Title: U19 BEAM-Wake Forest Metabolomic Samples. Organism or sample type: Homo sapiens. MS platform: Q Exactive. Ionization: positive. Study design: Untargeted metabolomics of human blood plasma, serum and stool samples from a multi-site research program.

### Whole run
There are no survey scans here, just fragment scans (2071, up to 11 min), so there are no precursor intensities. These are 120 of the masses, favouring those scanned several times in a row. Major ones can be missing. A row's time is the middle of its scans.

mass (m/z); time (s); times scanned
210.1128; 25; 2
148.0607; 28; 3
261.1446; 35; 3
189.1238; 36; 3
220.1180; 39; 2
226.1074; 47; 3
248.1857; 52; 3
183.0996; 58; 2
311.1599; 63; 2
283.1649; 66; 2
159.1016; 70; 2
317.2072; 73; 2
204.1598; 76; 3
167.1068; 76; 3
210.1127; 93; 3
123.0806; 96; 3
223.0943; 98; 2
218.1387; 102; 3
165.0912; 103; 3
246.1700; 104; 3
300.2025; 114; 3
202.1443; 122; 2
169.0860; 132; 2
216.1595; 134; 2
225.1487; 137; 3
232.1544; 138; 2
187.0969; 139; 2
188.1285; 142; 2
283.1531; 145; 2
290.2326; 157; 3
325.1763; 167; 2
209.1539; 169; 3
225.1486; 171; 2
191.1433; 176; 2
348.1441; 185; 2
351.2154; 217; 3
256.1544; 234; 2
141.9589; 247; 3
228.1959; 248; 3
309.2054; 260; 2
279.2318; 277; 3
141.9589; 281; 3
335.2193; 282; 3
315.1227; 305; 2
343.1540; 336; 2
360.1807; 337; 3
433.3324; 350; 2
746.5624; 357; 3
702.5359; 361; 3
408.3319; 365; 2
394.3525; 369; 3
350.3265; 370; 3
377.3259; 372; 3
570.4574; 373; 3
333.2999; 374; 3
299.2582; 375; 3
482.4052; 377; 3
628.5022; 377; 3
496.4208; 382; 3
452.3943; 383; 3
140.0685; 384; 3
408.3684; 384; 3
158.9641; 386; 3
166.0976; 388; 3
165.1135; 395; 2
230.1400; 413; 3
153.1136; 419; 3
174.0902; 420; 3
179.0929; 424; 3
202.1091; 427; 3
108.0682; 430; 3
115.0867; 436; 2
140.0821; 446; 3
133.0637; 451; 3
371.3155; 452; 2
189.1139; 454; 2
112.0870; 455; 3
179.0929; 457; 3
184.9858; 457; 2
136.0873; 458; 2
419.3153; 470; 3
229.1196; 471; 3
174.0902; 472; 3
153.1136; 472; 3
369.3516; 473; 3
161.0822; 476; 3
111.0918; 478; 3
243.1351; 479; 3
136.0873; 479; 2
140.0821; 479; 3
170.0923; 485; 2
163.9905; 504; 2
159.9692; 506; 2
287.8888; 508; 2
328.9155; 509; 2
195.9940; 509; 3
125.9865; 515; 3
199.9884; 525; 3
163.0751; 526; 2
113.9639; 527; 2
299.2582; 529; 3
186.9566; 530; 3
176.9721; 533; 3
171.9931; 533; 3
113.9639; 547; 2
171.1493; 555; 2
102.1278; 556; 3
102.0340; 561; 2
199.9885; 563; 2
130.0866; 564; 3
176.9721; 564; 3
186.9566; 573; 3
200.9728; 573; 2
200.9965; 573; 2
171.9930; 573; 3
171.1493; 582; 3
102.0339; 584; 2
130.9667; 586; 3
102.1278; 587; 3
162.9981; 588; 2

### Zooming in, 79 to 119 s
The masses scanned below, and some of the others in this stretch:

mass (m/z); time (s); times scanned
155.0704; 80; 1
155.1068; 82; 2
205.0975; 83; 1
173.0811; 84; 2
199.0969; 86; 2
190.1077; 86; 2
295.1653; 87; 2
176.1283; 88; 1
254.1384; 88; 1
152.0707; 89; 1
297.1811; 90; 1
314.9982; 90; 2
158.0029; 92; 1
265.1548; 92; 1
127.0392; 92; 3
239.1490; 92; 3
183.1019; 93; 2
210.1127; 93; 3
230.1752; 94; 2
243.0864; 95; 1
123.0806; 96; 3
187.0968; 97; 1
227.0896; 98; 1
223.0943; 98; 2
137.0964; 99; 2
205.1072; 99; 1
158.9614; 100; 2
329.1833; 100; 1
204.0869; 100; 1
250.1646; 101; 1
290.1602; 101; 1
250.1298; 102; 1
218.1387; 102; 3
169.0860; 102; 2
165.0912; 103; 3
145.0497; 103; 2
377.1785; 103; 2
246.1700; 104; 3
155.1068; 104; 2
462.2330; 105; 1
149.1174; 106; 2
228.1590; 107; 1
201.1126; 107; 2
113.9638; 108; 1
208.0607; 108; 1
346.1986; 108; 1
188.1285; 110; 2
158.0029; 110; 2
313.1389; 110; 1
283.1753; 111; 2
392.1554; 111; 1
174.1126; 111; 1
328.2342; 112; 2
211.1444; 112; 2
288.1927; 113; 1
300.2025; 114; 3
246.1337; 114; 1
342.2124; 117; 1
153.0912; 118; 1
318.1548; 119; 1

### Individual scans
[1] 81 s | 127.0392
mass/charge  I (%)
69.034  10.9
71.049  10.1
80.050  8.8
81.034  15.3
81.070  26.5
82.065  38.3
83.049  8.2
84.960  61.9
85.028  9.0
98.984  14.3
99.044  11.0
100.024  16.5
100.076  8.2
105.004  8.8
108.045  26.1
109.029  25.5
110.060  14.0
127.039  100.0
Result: Precursor loses H2O to 109.029, CO to 99.044, C2H2O to 85.028, CH2O2 to 81.034. Assigned ions: 109.029 C6H5O2+, 99.044 C5H7O2+, 85.028 C4H5O2+, 81.034 C5H5O+, 71.049 C4H7O+, 69.034 C4H5O+. Tentative composition C6H7O3+.

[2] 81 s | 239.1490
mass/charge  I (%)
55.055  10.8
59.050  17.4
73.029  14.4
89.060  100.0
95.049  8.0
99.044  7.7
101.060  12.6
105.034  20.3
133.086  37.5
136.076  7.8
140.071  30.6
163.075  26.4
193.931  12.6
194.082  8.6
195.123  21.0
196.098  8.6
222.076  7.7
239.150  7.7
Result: Assigned product ions: 195.123 C8H19O5+, 133.086 C6H13O3+, 105.034 C7H5O+, 89.060 C4H9O2+. Tentative composition C10H23O6+. (p = 0.87).
Possible structures for C10H22O6 [M+H]+ (probability): pentaethylene glycol, OCCOCCOCCOCCOCCO 0.42 | something else 0.58

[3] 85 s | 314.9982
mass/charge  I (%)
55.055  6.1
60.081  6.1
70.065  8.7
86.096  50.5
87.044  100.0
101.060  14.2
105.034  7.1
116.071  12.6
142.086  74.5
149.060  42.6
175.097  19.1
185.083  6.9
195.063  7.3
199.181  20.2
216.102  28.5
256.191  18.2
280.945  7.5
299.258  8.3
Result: Low-mass fragments fit 101.060 C5H9O2+, 87.044 C4H7O2+, 86.096 C5H12N+, 70.065 C4H8N+, 55.055 C4H7+. Commonly read as 86.096 (leucine or isoleucine immonium), though other structures fit. Formula: undetermined. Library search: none.

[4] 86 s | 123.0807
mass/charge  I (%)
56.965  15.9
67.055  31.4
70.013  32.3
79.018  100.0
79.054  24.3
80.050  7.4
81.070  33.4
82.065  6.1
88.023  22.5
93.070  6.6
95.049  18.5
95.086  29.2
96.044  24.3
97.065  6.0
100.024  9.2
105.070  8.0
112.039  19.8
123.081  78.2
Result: Precursor loses CO to 95.086, C2H4 to 95.049, C2H2O to 81.070. Fragments: 81.070 C6H9+, 79.018 C5H3O+, 67.055 C5H7+. Likely formula C8H10O ([M+H]+, ion C8H11O+). (p = 0.84)

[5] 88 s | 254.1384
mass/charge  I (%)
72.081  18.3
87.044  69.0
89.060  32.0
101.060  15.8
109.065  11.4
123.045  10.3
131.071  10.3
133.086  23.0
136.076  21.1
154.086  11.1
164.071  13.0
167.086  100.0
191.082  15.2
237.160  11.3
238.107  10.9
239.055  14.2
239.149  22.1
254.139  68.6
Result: Fragments: 136.076 C8H10NO+, 133.086 C6H13O3+, 89.060 C4H9O2+, 87.044 C4H7O2+. Tentative composition C13H20NO4+. (p = 0.59)

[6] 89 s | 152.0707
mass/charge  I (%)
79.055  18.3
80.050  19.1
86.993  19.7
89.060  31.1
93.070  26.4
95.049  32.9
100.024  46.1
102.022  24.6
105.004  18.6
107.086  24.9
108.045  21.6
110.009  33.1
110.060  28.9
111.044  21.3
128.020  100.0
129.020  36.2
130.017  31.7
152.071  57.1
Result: Precursor loses C2H2O to 110.060. Fragments: 110.060 C6H8NO+, 108.045 C6H6NO+, 95.049 C6H7O+, 93.070 C7H9+. Likely formula C8H9NO2 ([M+H]+, ion C8H10NO2+). Some main peaks are unassigned, so the spectrum may be mixed.

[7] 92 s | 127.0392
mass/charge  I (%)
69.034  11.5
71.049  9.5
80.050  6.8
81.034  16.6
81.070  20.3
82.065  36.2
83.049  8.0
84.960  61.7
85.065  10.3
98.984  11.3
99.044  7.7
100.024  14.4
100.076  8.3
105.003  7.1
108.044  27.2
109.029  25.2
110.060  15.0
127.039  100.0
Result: Precursor loses H2O to 109.029, CO to 99.044, CO2 to 83.049, CH2O2 to 81.034. Fragments: 109.029 C6H5O2+, 99.044 C5H7O2+, 83.049 C5H7O+, 81.034 C5H5O+, 71.049 C4H7O+, 69.034 C4H5O+. Tentative composition C6H7O3+. Some main peaks are unassigned, so the spectrum may be mixed.

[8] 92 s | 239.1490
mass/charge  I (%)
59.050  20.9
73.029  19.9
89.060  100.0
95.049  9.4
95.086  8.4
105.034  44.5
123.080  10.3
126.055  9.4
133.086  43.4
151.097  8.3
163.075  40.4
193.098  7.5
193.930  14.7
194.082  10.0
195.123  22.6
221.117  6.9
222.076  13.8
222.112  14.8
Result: Fragments: 195.123 C8H19O5+, 133.086 C6H13O3+, 105.034 C7H5O+, 89.060 C4H9O2+. [M+H]+ of C10H22O6; best candidate, uncertain: pentaethylene glycol, OCCOCCOCCOCCOCCO. (p = 0.51). Likely class: Organooxygen compounds.
Possible structures for C10H22O6 [M+H]+ (probability): pentaethylene glycol, OCCOCCOCCOCCOCCO 0.51 | something else 0.49

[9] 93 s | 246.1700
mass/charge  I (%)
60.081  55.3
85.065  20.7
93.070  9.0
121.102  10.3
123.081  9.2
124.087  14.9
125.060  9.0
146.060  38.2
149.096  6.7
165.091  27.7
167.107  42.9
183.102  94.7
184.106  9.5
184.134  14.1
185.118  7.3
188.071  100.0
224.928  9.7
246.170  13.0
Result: Ion formula C12H24NO4+; adduct and structure open. This scan alone may not settle the call. (p = 0.96)

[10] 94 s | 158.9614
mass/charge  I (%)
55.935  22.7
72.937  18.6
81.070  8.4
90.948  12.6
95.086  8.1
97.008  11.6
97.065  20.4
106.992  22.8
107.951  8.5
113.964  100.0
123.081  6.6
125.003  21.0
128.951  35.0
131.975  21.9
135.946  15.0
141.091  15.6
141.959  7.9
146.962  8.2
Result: Reads as salt cluster ion. (p = 0.80)

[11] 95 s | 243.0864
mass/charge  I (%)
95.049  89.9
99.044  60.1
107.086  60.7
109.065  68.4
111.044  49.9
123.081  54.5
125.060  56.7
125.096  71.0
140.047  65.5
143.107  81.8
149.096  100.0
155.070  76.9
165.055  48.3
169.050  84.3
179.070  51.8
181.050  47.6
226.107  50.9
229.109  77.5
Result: Precursor loses CH2O2 + H2O to 179.070, C5H8O4 to 111.044. Low-mass fragments fit 169.050 C8H9O4+, 155.070 C8H11O3+, 125.096 C8H13O+, 109.065 C7H9O+, 95.049 C6H7O+. Formula: undetermined. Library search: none.

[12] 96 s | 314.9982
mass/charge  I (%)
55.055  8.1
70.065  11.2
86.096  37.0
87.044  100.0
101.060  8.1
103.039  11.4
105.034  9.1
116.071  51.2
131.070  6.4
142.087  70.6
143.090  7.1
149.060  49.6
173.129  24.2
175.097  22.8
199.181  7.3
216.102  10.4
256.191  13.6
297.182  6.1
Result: Low-mass fragments fit 103.039 C4H7O3+, 101.060 C5H9O2+, 87.044 C4H7O2+, 86.096 C5H12N+, 70.065 C4H8N+. Commonly read as 86.096 (leucine or isoleucine immonium), though other structures fit. Formula: undetermined. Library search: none.

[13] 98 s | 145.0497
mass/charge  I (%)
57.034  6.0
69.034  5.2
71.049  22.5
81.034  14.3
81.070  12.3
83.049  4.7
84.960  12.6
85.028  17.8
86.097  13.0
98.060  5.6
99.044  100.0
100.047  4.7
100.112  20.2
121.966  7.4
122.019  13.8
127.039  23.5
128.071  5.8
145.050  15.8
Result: Precursor loses H2O to 127.039, CH2O2 to 99.044, C2H4O2 to 85.028, C2H2O3 to 71.049. Low-mass fragments fit 127.039 C6H7O3+, 99.044 C5H7O2+, 85.028 C4H5O2+, 81.034 C5H5O+, 71.049 C4H7O+. Formula: undetermined. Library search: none.

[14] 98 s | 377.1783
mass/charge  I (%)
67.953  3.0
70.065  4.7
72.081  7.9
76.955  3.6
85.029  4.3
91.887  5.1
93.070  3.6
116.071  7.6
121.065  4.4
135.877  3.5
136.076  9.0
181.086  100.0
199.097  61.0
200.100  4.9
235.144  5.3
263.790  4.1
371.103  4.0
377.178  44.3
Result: Low-mass fragments fit 136.076 C8H10NO+, 116.071 C5H10NO2+, 72.081 C4H10N+. Formula: undetermined. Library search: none.

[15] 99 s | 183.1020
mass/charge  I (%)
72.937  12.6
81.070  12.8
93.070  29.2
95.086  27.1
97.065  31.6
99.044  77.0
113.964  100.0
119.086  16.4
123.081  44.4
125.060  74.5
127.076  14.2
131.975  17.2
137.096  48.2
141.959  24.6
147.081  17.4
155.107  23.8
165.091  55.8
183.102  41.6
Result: Precursor loses H2O to 165.091, CO to 155.107, CH2O2 to 137.096, C2H4O2 to 123.081. Assigned product ions: 125.060 C7H9O2+, 99.044 C5H7O2+. Likely formula C10H14O3 ([M+H]+, ion C10H15O3+). (p = 0.85)

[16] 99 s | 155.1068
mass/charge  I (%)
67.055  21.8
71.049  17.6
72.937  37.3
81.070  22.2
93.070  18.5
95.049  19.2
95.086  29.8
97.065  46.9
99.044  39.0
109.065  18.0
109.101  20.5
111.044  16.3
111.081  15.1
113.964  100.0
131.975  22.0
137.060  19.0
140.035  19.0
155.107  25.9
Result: Precursor loses CH2O2 to 109.101, C2H6O to 109.065, C4H8 to 99.044, C2H4O2 to 95.086. Peaks explained: 99.044 C5H7O2+, 97.065 C6H9O+, 95.086 C7H11+, 81.070 C6H9+. Ion formula C9H15O2+; adduct and structure open. May be an in-source fragment. (p = 1.00)

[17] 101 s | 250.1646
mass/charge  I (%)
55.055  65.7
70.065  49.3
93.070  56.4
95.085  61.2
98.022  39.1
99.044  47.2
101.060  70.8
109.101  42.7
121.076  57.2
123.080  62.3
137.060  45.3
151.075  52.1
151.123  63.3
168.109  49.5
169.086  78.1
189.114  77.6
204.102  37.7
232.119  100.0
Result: Tentative composition C11H24NO5+. Another ion of the same compound would help confirm this. (p = 0.69)

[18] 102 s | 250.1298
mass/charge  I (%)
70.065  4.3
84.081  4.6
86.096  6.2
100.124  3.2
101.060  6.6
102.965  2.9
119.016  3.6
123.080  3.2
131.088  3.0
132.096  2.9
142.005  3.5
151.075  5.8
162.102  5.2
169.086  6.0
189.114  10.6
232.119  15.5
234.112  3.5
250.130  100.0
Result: Precursor loses H2O to 232.119. Peaks explained: 232.119 C11H14N5O+, 189.114 C10H13N4+, 162.102 C9H12N3+, 101.060 C5H9O2+, 86.096 C5H12N+, 84.081 C5H10N+. Tentative composition C11H16N5O2+. (p = 0.61)

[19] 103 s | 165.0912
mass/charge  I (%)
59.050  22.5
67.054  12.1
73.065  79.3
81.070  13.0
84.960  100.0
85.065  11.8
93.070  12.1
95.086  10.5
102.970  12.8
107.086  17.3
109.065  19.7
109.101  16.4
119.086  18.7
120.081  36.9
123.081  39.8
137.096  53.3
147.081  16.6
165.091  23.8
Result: Precursor loses H2O to 147.081, CO to 137.096, C2H2O to 123.081, CH2O2 to 119.086. Low-mass fragments fit 137.096 C9H13O+, 123.081 C8H11O+, 120.081 C8H10N+, 73.065 C4H9O+, 59.050 C3H7O+. Commonly read as 120.081 (phenylalanine immonium), though other structures fit. Formula: undetermined. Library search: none.

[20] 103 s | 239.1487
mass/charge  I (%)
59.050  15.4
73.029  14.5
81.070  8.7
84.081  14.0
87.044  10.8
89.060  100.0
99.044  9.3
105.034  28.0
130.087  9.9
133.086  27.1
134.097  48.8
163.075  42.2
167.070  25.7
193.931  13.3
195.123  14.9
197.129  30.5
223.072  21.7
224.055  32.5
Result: Low-mass fragments fit 134.097 C9H12N+, 133.086 C6H13O3+, 89.060 C4H9O2+, 84.081 C5H10N+, 59.050 C3H7O+. Commonly read as 133.086 (polyethylene glycol unit), 89.060 (polyethylene glycol unit), though other structures fit. Formula: undetermined. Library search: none.

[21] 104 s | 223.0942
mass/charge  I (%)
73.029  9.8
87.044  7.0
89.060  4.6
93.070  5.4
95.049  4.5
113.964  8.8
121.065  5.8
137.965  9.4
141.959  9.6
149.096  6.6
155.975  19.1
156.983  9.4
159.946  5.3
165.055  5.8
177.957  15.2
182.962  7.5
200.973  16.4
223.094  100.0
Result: Low-mass fragments fit 95.049 C6H7O+, 93.070 C7H9+, 89.060 C4H9O2+, 87.044 C4H7O2+, 73.029 C3H5O2+. Commonly read as 89.060 (polyethylene glycol unit), though other structures fit. Formula: undetermined. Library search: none.

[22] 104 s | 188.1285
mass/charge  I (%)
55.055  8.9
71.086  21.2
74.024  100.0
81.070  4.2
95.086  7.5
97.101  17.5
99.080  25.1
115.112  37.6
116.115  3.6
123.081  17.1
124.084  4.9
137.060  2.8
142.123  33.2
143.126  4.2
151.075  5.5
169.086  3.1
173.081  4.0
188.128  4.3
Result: Precursor loses CH2O2 to 142.123. Peaks explained: 115.112 C7H15O+, 74.024 C2H4NO2+. Likely 2-amino-4-oxononanoic acid, CCCCCC(=O)CC(N)C(=O)O (C9H17NO3, [M+H]+). (p = 0.70). Likely class: Carboxylic acids and derivatives.
Possible structures for C9H17NO3 [M+H]+ (probability): 2-amino-4-oxononanoic acid, CCCCCC(=O)CC(N)C(=O)O 0.70 | something else 0.30

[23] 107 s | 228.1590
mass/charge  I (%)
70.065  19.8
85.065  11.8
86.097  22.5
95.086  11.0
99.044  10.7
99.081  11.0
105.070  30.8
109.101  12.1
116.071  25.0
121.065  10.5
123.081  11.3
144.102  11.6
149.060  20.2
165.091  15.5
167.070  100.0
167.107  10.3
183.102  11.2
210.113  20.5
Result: Precursor loses C2H7N to 183.102. Fragments: 165.091 C10H13O2+, 109.101 C8H13+, 105.070 C8H9+, 85.065 C5H9O+. Ion formula C12H22NO3+; adduct and structure open. (p = 0.93)

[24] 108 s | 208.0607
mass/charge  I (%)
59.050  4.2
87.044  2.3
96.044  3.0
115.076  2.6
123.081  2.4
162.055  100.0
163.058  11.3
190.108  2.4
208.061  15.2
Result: Precursor loses CH2O2 to 162.055. Likely formula C10H9NO4 ([M+H]+, ion C10H10NO4+). (p = 0.89)

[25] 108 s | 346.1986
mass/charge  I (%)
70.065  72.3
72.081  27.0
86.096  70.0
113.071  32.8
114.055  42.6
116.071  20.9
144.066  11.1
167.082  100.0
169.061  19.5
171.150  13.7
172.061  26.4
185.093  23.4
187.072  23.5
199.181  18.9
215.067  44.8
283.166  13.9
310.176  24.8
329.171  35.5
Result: Fragments: 167.082 C8H11N2O2+, 86.096 C5H12N+, 70.065 C4H8N+. Likely formula C15H27N3O6 ([M+H]+, ion C15H28N3O6+). (p = 0.88)

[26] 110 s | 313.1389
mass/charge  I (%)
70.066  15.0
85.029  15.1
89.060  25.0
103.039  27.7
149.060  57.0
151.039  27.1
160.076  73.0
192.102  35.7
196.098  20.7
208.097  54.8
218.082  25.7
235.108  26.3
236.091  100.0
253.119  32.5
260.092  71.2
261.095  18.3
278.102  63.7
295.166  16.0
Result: Precursor loses H2O + NH3 to 278.102, C2H4O2 to 253.119. Fragment formulas: 278.102 C14H16NO5+, 260.092 C14H14NO4+, 236.091 C12H14NO4+, 208.097 C11H14NO3+, 160.076 C10H10NO+, 149.060 C9H9O2+. Likely formula C14H17NO6 ([M+NH4]+, ion C14H21N2O6+). (p = 0.75)

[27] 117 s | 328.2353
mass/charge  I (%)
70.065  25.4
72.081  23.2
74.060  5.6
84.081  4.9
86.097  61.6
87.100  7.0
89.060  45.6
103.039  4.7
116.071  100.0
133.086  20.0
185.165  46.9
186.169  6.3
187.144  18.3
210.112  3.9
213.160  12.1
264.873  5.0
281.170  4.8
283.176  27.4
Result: Low-mass fragments fit 116.071 C5H10NO2+, 89.060 C4H9O2+, 86.097 C5H12N+, 72.081 C4H10N+, 70.065 C4H8N+. Commonly read as 89.060 (polyethylene glycol unit), 86.097 (leucine or isoleucine immonium), 70.065 (proline immonium), though other structures fit. Formula: undetermined. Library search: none.

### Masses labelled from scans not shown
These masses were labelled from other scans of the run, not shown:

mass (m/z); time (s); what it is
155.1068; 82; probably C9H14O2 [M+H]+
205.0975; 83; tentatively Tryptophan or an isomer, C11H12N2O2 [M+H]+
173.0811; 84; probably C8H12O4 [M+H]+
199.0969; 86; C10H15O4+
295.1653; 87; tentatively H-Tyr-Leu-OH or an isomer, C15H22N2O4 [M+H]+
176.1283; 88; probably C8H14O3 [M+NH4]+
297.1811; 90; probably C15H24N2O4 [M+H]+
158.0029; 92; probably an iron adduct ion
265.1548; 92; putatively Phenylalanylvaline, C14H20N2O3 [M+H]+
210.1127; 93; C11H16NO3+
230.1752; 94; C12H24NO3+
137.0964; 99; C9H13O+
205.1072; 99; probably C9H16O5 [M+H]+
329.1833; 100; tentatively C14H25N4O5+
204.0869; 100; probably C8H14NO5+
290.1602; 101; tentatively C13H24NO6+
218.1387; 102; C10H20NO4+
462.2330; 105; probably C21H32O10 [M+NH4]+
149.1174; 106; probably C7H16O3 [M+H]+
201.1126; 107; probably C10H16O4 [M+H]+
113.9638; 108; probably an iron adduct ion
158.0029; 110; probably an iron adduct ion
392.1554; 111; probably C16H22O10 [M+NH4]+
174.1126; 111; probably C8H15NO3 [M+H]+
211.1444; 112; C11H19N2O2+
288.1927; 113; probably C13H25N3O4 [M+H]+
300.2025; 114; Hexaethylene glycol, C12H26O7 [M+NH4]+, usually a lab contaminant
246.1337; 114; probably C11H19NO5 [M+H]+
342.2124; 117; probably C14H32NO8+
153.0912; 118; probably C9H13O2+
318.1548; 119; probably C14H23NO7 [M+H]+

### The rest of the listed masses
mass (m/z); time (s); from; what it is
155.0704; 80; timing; probably [M+H-H2O]+ of the molecule that gives 173.0811 (C8H12O4)
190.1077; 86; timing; probably [M+NH4]+ of the molecule that gives 173.0811 (C8H12O4)
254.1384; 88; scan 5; tentatively C13H20NO4+
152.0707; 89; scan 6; probably C8H9NO2 [M+H]+ (the spectrum may be mixed)
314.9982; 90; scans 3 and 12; unknown
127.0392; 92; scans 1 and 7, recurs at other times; tentatively C6H7O3+ (perhaps background, or a peak's tail)
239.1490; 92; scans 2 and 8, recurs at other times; tentatively pentaethylene glycol, C10H22O6 [M+H]+, usually a lab contaminant (perhaps background, or a peak's tail)
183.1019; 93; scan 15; probably C10H14O3 [M+H]+
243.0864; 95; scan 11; unknown
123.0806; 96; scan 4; probably C8H10O [M+H]+
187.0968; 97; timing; probably [M+H-H2O]+ of the molecule that gives 205.1072 (C9H16O5)
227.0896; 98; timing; probably [M+Na]+ of the molecule that gives 205.1072 (C9H16O5)
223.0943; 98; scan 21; unknown
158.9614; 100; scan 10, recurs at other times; probably a salt cluster ion (perhaps background, or a peak's tail)
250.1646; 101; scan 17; tentatively C11H24NO5+
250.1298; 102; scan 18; tentatively C11H16N5O2+
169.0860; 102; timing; probably [M+H-2H2O]+ of the molecule that gives 205.1072 (C9H16O5)
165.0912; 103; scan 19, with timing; probably [M+H-2H2O]+ of the molecule that gives 201.1126 (C10H16O4)
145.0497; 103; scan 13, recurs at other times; unknown (perhaps background, or a peak's tail)
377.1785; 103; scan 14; unknown
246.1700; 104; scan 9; probably C12H24NO4+
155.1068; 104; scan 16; C9H15O2+
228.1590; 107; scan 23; C12H22NO3+
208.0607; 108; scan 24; probably C10H9NO4 [M+H]+
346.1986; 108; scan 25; probably C15H27N3O6 [M+H]+
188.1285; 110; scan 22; likely 2-amino-4-oxononanoic acid, C9H17NO3 [M+H]+
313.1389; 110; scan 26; probably C14H17NO6 [M+NH4]+
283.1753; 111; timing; probably [M+H]+ of the molecule that gives 300.2025 (Hexaethylene glycol), usually a lab contaminant
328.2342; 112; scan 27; unknown

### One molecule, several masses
- At 84 s, 3 masses probably come from one molecule, C8H12O4: 173.0811 [M+H]+, 190.1077 [M+NH4]+ and 155.0704 [M+H-H2O]+.
- At 99 s, 4 masses probably come from one molecule, C9H16O5: 205.1072 [M+H]+, 227.0896 [M+Na]+, 187.0968 [M+H-H2O]+ and 169.0860 [M+H-2H2O]+.
- At 107 s, 2 masses probably come from one molecule, C10H16O4: 201.1126 [M+H]+ and 165.0912 [M+H-2H2O]+.
- At 114 s, 2 masses probably come from one molecule, Hexaethylene glycol (C12H26O7), usually a lab contaminant: 300.2025 [M+NH4]+ and 283.1753 [M+H]+.